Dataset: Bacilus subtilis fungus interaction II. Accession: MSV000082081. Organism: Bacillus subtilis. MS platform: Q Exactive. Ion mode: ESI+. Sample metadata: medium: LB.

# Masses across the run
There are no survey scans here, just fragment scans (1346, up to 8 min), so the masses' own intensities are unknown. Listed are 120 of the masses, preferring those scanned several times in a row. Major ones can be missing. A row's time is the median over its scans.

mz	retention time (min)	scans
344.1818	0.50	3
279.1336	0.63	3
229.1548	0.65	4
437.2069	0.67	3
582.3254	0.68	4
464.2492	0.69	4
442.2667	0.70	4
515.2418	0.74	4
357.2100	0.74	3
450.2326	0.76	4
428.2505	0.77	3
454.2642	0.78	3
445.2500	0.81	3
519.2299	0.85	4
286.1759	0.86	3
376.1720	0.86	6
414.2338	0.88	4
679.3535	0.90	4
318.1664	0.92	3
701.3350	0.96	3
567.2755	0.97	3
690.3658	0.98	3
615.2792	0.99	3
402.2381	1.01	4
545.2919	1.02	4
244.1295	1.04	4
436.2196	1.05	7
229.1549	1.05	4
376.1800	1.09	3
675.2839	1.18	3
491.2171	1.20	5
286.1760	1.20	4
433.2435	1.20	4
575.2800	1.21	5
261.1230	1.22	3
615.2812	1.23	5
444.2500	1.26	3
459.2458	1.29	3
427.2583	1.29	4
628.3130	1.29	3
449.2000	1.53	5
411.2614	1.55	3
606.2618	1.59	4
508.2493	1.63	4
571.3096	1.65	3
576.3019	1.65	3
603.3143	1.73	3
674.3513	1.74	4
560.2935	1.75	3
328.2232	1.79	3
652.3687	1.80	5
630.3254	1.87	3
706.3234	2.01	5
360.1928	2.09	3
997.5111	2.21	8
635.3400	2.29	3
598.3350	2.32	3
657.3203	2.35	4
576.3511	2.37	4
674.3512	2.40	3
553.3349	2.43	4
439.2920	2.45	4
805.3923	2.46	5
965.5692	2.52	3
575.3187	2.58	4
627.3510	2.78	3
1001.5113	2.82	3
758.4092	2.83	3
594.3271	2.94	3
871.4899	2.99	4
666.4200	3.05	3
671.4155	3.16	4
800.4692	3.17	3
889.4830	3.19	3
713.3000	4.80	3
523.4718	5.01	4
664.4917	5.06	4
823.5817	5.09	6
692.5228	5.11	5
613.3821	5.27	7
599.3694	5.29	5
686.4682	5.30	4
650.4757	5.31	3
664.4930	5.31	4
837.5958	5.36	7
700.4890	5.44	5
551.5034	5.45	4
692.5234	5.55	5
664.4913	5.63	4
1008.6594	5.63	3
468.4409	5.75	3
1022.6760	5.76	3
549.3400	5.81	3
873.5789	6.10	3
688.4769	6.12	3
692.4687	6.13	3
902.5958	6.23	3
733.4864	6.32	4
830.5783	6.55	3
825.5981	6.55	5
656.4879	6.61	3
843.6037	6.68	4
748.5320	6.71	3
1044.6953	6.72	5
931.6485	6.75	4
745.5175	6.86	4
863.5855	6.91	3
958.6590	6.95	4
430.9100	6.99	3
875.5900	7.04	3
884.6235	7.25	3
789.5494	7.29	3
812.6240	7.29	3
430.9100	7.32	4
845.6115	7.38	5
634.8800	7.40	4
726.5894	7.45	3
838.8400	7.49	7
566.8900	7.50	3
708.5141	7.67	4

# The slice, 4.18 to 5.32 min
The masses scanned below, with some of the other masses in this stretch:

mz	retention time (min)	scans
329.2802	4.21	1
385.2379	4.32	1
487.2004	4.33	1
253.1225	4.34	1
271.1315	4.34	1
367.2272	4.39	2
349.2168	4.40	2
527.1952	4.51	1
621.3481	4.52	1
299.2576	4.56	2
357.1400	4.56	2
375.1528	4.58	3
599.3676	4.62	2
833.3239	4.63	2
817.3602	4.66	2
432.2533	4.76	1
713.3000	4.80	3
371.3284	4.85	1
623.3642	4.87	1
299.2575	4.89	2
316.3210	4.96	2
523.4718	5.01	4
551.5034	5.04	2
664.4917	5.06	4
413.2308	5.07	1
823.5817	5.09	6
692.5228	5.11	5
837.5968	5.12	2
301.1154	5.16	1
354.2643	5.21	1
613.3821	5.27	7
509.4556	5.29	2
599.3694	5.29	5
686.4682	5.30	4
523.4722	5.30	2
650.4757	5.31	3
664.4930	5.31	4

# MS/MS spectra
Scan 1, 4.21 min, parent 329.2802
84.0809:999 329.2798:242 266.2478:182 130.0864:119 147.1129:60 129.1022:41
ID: Level 2: Lauroyl Lysine | C18H36N2O3 | [M+H]+ | CCCCCCCCCCCC(=O)NCCCCC(N)C(=O)O The spectrum does not place double bonds or branches.
Peak formulas, by exact mass: 84.0809 C5H10N+; 129.1022 C6H13N2O+; 130.0864 C6H12NO2+; 147.1129 C6H15N2O2+; 266.2478 C17H32NO+ (CH5NO2 lost); 329.2798 C18H37N2O3+ precursor

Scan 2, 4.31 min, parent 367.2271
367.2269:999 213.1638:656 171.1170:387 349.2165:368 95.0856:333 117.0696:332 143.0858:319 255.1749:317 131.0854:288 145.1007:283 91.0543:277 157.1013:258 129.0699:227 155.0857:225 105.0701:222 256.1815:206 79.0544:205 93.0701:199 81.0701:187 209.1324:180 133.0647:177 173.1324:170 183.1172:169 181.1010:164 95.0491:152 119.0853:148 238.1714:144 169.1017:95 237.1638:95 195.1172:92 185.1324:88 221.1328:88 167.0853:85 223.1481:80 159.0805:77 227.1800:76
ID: Ion formula C24H31O3+; adduct and structure open.
Peak formulas, by exact mass: 79.0544 C6H7+; 81.0701 C6H9+; 91.0543 C7H7+; 93.0701 C7H9+; 95.0491 C6H7O+; 95.0856 C7H11+; 105.0701 C8H9+; 117.0696 C9H9+; 119.0853 C9H11+; 129.0699 C10H9+; 131.0854 C10H11+; 133.0647 C9H9O+; 143.0858 C11H11+; 145.1007 C11H13+; 155.0857 C12H11+; 157.1013 C12H13+; 159.0805 C11H11O+; 167.0853 C13H11+; 169.1017 C13H13+; 171.1170 C13H15+; 173.1324 C13H17+; 181.1010 C14H13+; 183.1172 C14H15+; 185.1324 C14H17+; 195.1172 C15H15+; 209.1324 C16H17+; 213.1638 C16H21+; 221.1328 C17H17+; 223.1481 C17H19+; 227.1800 C17H23+; 237.1638 C18H21+; 238.1714 C18H22+•; 255.1749 C18H23O+; 256.1815 C18H24O+•; 349.2165 C24H29O2+ (H2O lost); 367.2269 C24H31O3+ precursor

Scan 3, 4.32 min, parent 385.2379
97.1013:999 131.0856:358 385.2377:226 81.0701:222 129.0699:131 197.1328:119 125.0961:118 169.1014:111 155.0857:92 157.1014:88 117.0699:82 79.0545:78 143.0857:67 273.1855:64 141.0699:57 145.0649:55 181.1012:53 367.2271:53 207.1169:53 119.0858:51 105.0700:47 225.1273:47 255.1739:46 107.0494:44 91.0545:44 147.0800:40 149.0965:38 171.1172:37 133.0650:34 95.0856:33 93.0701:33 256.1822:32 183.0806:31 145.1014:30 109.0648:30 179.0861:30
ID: Ion formula C24H33O4+; adduct and structure open.
Peak formulas, by exact mass: 79.0545 C6H7+; 81.0701 C6H9+; 91.0545 C7H7+; 97.1013 C7H13+; 105.0700 C8H9+; 107.0494 C7H7O+; 117.0699 C9H9+; 119.0858 C9H11+; 125.0961 C8H13O+; 129.0699 C10H9+; 131.0856 C10H11+; 141.0699 C11H9+; 143.0857 C11H11+; 145.0649 C10H9O+; 147.0800 C10H11O+; 155.0857 C12H11+; 157.1014 C12H13+; 169.1014 C13H13+; 181.1012 C14H13+; 197.1328 C15H17+; 207.1169 C16H15+; 225.1273 C16H17O+; 255.1739 C18H23O+; 273.1855 C18H25O2+; 367.2271 C24H31O3+ (H2O lost); 385.2377 C24H33O4+ precursor

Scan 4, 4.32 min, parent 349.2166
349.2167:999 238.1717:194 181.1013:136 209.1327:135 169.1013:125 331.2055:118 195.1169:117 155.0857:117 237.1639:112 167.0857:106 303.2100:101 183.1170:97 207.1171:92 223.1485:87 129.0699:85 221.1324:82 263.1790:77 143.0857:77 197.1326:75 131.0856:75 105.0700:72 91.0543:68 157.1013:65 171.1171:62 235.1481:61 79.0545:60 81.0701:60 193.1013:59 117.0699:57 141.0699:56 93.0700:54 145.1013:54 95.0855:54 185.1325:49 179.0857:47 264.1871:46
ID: Ion formula C24H29O2+; adduct and structure open.
Peak formulas, by exact mass: 79.0545 C6H7+; 81.0701 C6H9+; 91.0543 C7H7+; 93.0700 C7H9+; 95.0855 C7H11+; 105.0700 C8H9+; 117.0699 C9H9+; 129.0699 C10H9+; 131.0856 C10H11+; 141.0699 C11H9+; 143.0857 C11H11+; 145.1013 C11H13+; 155.0857 C12H11+; 157.1013 C12H13+; 167.0857 C13H11+; 169.1013 C13H13+; 171.1171 C13H15+; 179.0857 C14H11+; 181.1013 C14H13+; 183.1170 C14H15+; 185.1325 C14H17+; 193.1013 C15H13+; 195.1169 C15H15+; 197.1326 C15H17+; 207.1171 C16H15+; 209.1327 C16H17+; 221.1324 C17H17+; 223.1485 C17H19+; 235.1481 C18H19+; 237.1639 C18H21+; 238.1717 C18H22+•; 263.1790 C20H23+ (C4H6O2 lost); 264.1871 C20H24+•; 303.2100 C23H27+ (CH2O2 lost); 331.2055 C24H27O+ (H2O lost); 349.2167 C24H29O2+ precursor

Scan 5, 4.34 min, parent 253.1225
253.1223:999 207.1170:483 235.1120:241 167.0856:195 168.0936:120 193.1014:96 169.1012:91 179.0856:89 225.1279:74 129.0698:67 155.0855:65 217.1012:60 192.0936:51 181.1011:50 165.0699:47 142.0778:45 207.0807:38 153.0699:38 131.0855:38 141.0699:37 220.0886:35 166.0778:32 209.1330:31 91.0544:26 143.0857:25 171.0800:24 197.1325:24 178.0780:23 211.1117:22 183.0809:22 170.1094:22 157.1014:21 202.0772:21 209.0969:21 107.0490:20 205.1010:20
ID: Ion formula C17H17O2+; adduct and structure open.
Peak formulas, by exact mass: 91.0544 C7H7+; 107.0490 C7H7O+; 129.0698 C10H9+; 131.0855 C10H11+; 141.0699 C11H9+; 143.0857 C11H11+; 153.0699 C12H9+; 155.0855 C12H11+ (C5H6O2 lost); 157.1014 C12H13+ (C5H4O2 lost); 165.0699 C13H9+ (C4H8O2 lost); 167.0856 C13H11+ (C4H6O2 lost); 168.0936 C13H12+•; 169.1012 C13H13+ (C4H4O2 lost); 171.0800 C12H11O+ (C5H6O lost); 179.0856 C14H11+ (C3H6O2 lost); 181.1011 C14H13+ (C3H4O2 lost); 183.0809 C13H11O+ (C4H6O lost); 192.0936 C15H12+•; 193.1014 C15H13+ (C2H4O2 lost); 197.1325 C15H17+ (C2O2 lost); 205.1010 C16H13+ (CH4O2 lost); 207.0807 C15H11O+ (C2H6O lost); 207.1170 C16H15+ (CH2O2 lost); 209.0969 C15H13O+ (C2H4O lost); 209.1330 C16H17+ (CO2 lost); 211.1117 C15H15O+ (C2H2O lost); 217.1012 C17H13+ (2 H2O lost); 225.1279 C16H17O+ (CO lost); 235.1120 C17H15O+ (H2O lost); 253.1223 C17H17O2+ precursor

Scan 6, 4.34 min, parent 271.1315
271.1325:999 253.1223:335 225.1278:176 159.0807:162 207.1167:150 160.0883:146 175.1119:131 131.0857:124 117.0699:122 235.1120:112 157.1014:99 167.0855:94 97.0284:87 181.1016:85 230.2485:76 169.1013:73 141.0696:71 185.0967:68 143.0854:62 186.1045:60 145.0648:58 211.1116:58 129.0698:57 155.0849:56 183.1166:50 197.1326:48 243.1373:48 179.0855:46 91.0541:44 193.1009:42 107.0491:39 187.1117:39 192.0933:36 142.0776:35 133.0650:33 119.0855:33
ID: Best ion formula, uncertain: C17H19O3+.
Peak formulas, by exact mass: 91.0541 C7H7+; 97.0284 C5H5O2+; 107.0491 C7H7O+; 117.0699 C9H9+; 119.0855 C9H11+; 129.0698 C10H9+; 131.0857 C10H11+; 133.0650 C9H9O+; 141.0696 C11H9+; 142.0776 C11H10+•; 143.0854 C11H11+; 145.0648 C10H9O+; 155.0849 C12H11+; 157.1014 C12H13+; 159.0807 C11H11O+; 160.0883 C11H12O+•; 167.0855 C13H11+; 169.1013 C13H13+; 175.1119 C12H15O+ (C5H4O2 lost); 179.0855 C14H11+ (C3H8O3 lost); 181.1016 C14H13+ (C3H6O3 lost); 183.1166 C14H15+ (C3H4O3 lost); 185.0967 C13H13O+ (C4H6O2 lost); 186.1045 C13H14O+•; 187.1117 C13H15O+ (C4H4O2 lost); 192.0933 C15H12+•; 193.1009 C15H13+ (C2H6O3 lost); 197.1326 C15H17+ (C2H2O3 lost); 207.1167 C16H15+ (CH2O2 + H2O lost); 211.1116 C15H15O+ (C2H4O2 lost); 225.1278 C16H17O+ (CH2O2 lost); 235.1120 C17H15O+ (2 H2O lost); 243.1373 C16H19O2+ (CO lost); 253.1223 C17H17O2+ (H2O lost); 271.1325 C17H19O3+ precursor

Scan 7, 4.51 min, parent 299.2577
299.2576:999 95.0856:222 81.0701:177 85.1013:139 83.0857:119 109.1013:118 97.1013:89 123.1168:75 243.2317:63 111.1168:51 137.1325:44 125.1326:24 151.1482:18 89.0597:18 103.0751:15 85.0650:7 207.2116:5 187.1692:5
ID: Ion formula C18H35O3+; adduct and structure open.
Peak formulas, by exact mass: 81.0701 C6H9+; 83.0857 C6H11+; 85.1013 C6H13+; 95.0856 C7H11+; 97.1013 C7H13+; 103.0751 C5H11O2+; 109.1013 C8H13+; 111.1168 C8H15+; 123.1168 C9H15+; 125.1326 C9H17+; 137.1325 C10H17+; 151.1482 C11H19+; 243.2317 C15H31O2+ (C3H4O lost); 299.2576 C18H35O3+ precursor

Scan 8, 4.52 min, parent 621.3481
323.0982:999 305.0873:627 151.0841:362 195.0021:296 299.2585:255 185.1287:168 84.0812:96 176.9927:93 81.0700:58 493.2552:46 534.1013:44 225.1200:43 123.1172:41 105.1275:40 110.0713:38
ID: Low-mass fragments fit 84.0812 C5H10N+, 81.0700 C6H9+. No confident formula. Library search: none.

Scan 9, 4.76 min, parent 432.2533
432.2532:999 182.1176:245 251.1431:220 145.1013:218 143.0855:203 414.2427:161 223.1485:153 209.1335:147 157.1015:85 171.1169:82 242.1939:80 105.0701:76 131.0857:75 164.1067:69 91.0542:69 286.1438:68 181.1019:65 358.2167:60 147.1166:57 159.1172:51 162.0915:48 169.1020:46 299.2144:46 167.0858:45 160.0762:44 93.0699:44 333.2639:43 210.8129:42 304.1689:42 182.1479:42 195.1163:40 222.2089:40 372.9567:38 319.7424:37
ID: Ion formula C28H34NO3+; adduct and structure open.
Peak formulas, by exact mass: 91.0542 C7H7+; 93.0699 C7H9+; 105.0701 C8H9+; 131.0857 C10H11+; 143.0855 C11H11+; 145.1013 C11H13+; 147.1166 C11H15+; 157.1015 C12H13+; 159.1172 C12H15+; 160.0762 C10H10NO+; 162.0915 C10H12NO+; 164.1067 C10H14NO+; 167.0858 C13H11+; 169.1020 C13H13+; 171.1169 C13H15+; 181.1019 C14H13+; 182.1176 C10H16NO2+; 195.1163 C15H15+; 209.1335 C16H17+; 223.1485 C17H19+; 251.1431 C18H19O+; 286.1438 C17H20NO3+; 304.1689 C21H22NO+; 358.2167 C25H28NO+ (C3H6O2 lost); 414.2427 C28H32NO2+ (H2O lost); 432.2532 C28H34NO3+ precursor

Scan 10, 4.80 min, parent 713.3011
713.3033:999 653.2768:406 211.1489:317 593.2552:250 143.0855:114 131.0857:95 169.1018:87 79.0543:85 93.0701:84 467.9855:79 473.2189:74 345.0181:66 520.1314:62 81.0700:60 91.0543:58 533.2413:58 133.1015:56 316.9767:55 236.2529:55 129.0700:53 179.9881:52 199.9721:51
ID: Low-mass fragments fit 169.1018 C13H13+, 143.0855 C11H11+, 133.1015 C10H13+, 131.0857 C10H11+, 129.0700 C10H9+, 93.0701 C7H9+, 91.0543 C7H7+, 81.0700 C6H9+, 79.0543 C6H7+. No confident formula. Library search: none.

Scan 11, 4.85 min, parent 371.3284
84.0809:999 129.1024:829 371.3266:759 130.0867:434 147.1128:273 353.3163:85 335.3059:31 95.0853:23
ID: Level 2: C21H42N2O3 | [M+H]+ | CCCCCCCCCCCCCCC(=O)NC(CCCCN)C(=O)O Chain, branch and double-bond positions are not determined.
Peak formulas, by exact mass: 84.0809 C5H10N+; 95.0853 C7H11+; 129.1024 C6H13N2O+; 130.0867 C6H12NO2+; 147.1128 C6H15N2O2+; 335.3059 C21H39N2O+ (2 H2O lost); 353.3163 C21H41N2O2+ (H2O lost); 371.3266 C21H43N2O3+ precursor

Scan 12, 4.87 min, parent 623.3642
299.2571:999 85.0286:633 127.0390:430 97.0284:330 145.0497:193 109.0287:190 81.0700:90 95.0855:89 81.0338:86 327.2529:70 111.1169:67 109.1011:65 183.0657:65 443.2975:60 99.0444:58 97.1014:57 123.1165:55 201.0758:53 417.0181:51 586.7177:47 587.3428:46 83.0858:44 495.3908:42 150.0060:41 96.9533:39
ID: Best ion formula, uncertain: C30H55O13+.
Peak formulas, by exact mass: 81.0338 C5H5O+; 81.0700 C6H9+; 83.0858 C6H11+; 85.0286 C4H5O2+; 95.0855 C7H11+; 97.0284 C5H5O2+; 97.1014 C7H13+; 99.0444 C5H7O2+; 109.0287 C6H5O2+; 109.1011 C8H13+; 111.1169 C8H15+; 123.1165 C9H15+; 127.0390 C6H7O3+; 145.0497 C6H9O4+; 183.0657 C9H11O4+; 201.0758 C9H13O5+; 299.2571 C18H35O3+; 327.2529 C19H35O4+; 587.3428 C30H51O11+ (2 H2O lost)

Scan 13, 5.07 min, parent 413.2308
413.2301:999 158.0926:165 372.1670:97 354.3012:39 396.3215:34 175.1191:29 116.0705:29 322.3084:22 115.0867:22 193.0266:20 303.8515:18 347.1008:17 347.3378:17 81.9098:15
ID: Low-mass fragments fit 116.0705 C5H10NO2+, 115.0867 C5H11N2O+. No confident formula. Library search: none.

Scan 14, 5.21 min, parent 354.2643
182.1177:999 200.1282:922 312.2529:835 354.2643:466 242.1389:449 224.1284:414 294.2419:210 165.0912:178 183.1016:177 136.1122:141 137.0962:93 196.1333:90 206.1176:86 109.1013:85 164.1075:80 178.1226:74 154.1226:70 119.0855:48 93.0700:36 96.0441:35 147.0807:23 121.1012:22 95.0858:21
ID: Ion formula C20H36NO4+; adduct and structure open.
Peak formulas, by exact mass: 109.1013 C8H13+; 119.0855 C9H11+; 136.1122 C9H14N+; 137.0962 C9H13O+; 154.1226 C9H16NO+; 164.1075 C10H14NO+; 165.0912 C10H13O2+; 178.1226 C11H16NO+; 182.1177 C10H16NO2+; 183.1016 C10H15O3+; 196.1333 C11H18NO2+; 200.1282 C10H18NO3+; 224.1284 C12H18NO3+; 242.1389 C12H20NO4+; 294.2419 C18H32NO2+ (C2H4O2 lost); 312.2529 C18H34NO3+ (C2H2O lost); 354.2643 C20H36NO4+ precursor

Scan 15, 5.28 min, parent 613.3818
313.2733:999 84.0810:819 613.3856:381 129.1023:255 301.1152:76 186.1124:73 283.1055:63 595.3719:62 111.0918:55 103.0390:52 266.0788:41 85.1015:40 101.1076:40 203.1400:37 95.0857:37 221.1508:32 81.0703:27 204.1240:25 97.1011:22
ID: Low-mass fragments fit 111.0918 C6H11N2+, 103.0390 C4H7O3+, 84.0810 C5H10N+. Formula candidates: C30H53N4O9+, score 0.29. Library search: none.

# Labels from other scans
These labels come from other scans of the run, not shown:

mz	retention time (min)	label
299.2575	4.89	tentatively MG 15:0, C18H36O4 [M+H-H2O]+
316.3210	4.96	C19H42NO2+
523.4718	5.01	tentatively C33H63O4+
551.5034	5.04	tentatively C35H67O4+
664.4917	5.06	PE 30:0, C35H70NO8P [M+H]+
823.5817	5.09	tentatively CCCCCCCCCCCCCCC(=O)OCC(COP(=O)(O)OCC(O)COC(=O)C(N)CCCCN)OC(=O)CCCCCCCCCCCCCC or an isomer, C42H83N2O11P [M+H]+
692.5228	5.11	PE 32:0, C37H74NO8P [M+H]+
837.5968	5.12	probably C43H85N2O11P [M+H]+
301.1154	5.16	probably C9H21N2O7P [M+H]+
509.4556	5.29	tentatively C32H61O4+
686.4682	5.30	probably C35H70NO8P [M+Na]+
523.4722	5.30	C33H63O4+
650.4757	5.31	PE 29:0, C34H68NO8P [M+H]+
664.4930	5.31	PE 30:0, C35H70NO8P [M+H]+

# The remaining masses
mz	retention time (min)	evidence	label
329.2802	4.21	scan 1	putatively Lauroyl Lysine or an isomer, C18H36N2O3 [M+H]+
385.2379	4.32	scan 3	C24H33O4+
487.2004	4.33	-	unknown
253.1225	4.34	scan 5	C17H17O2+
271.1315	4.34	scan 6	tentatively C17H19O3+
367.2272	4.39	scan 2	C24H31O3+
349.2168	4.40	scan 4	C24H29O2+
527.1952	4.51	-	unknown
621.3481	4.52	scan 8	unknown
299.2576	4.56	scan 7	C18H35O3+
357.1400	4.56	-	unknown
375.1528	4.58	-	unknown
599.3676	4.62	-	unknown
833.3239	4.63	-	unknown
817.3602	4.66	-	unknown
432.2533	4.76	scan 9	C28H34NO3+
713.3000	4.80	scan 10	unknown
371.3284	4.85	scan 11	putatively CCCCCCCCCCCCCCC(=O)NC(CCCCN)C(=O)O or an isomer, C21H42N2O3 [M+H]+
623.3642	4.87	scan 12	tentatively C30H55O13+
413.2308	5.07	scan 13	unknown
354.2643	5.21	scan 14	C20H36NO4+
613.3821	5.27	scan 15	unknown
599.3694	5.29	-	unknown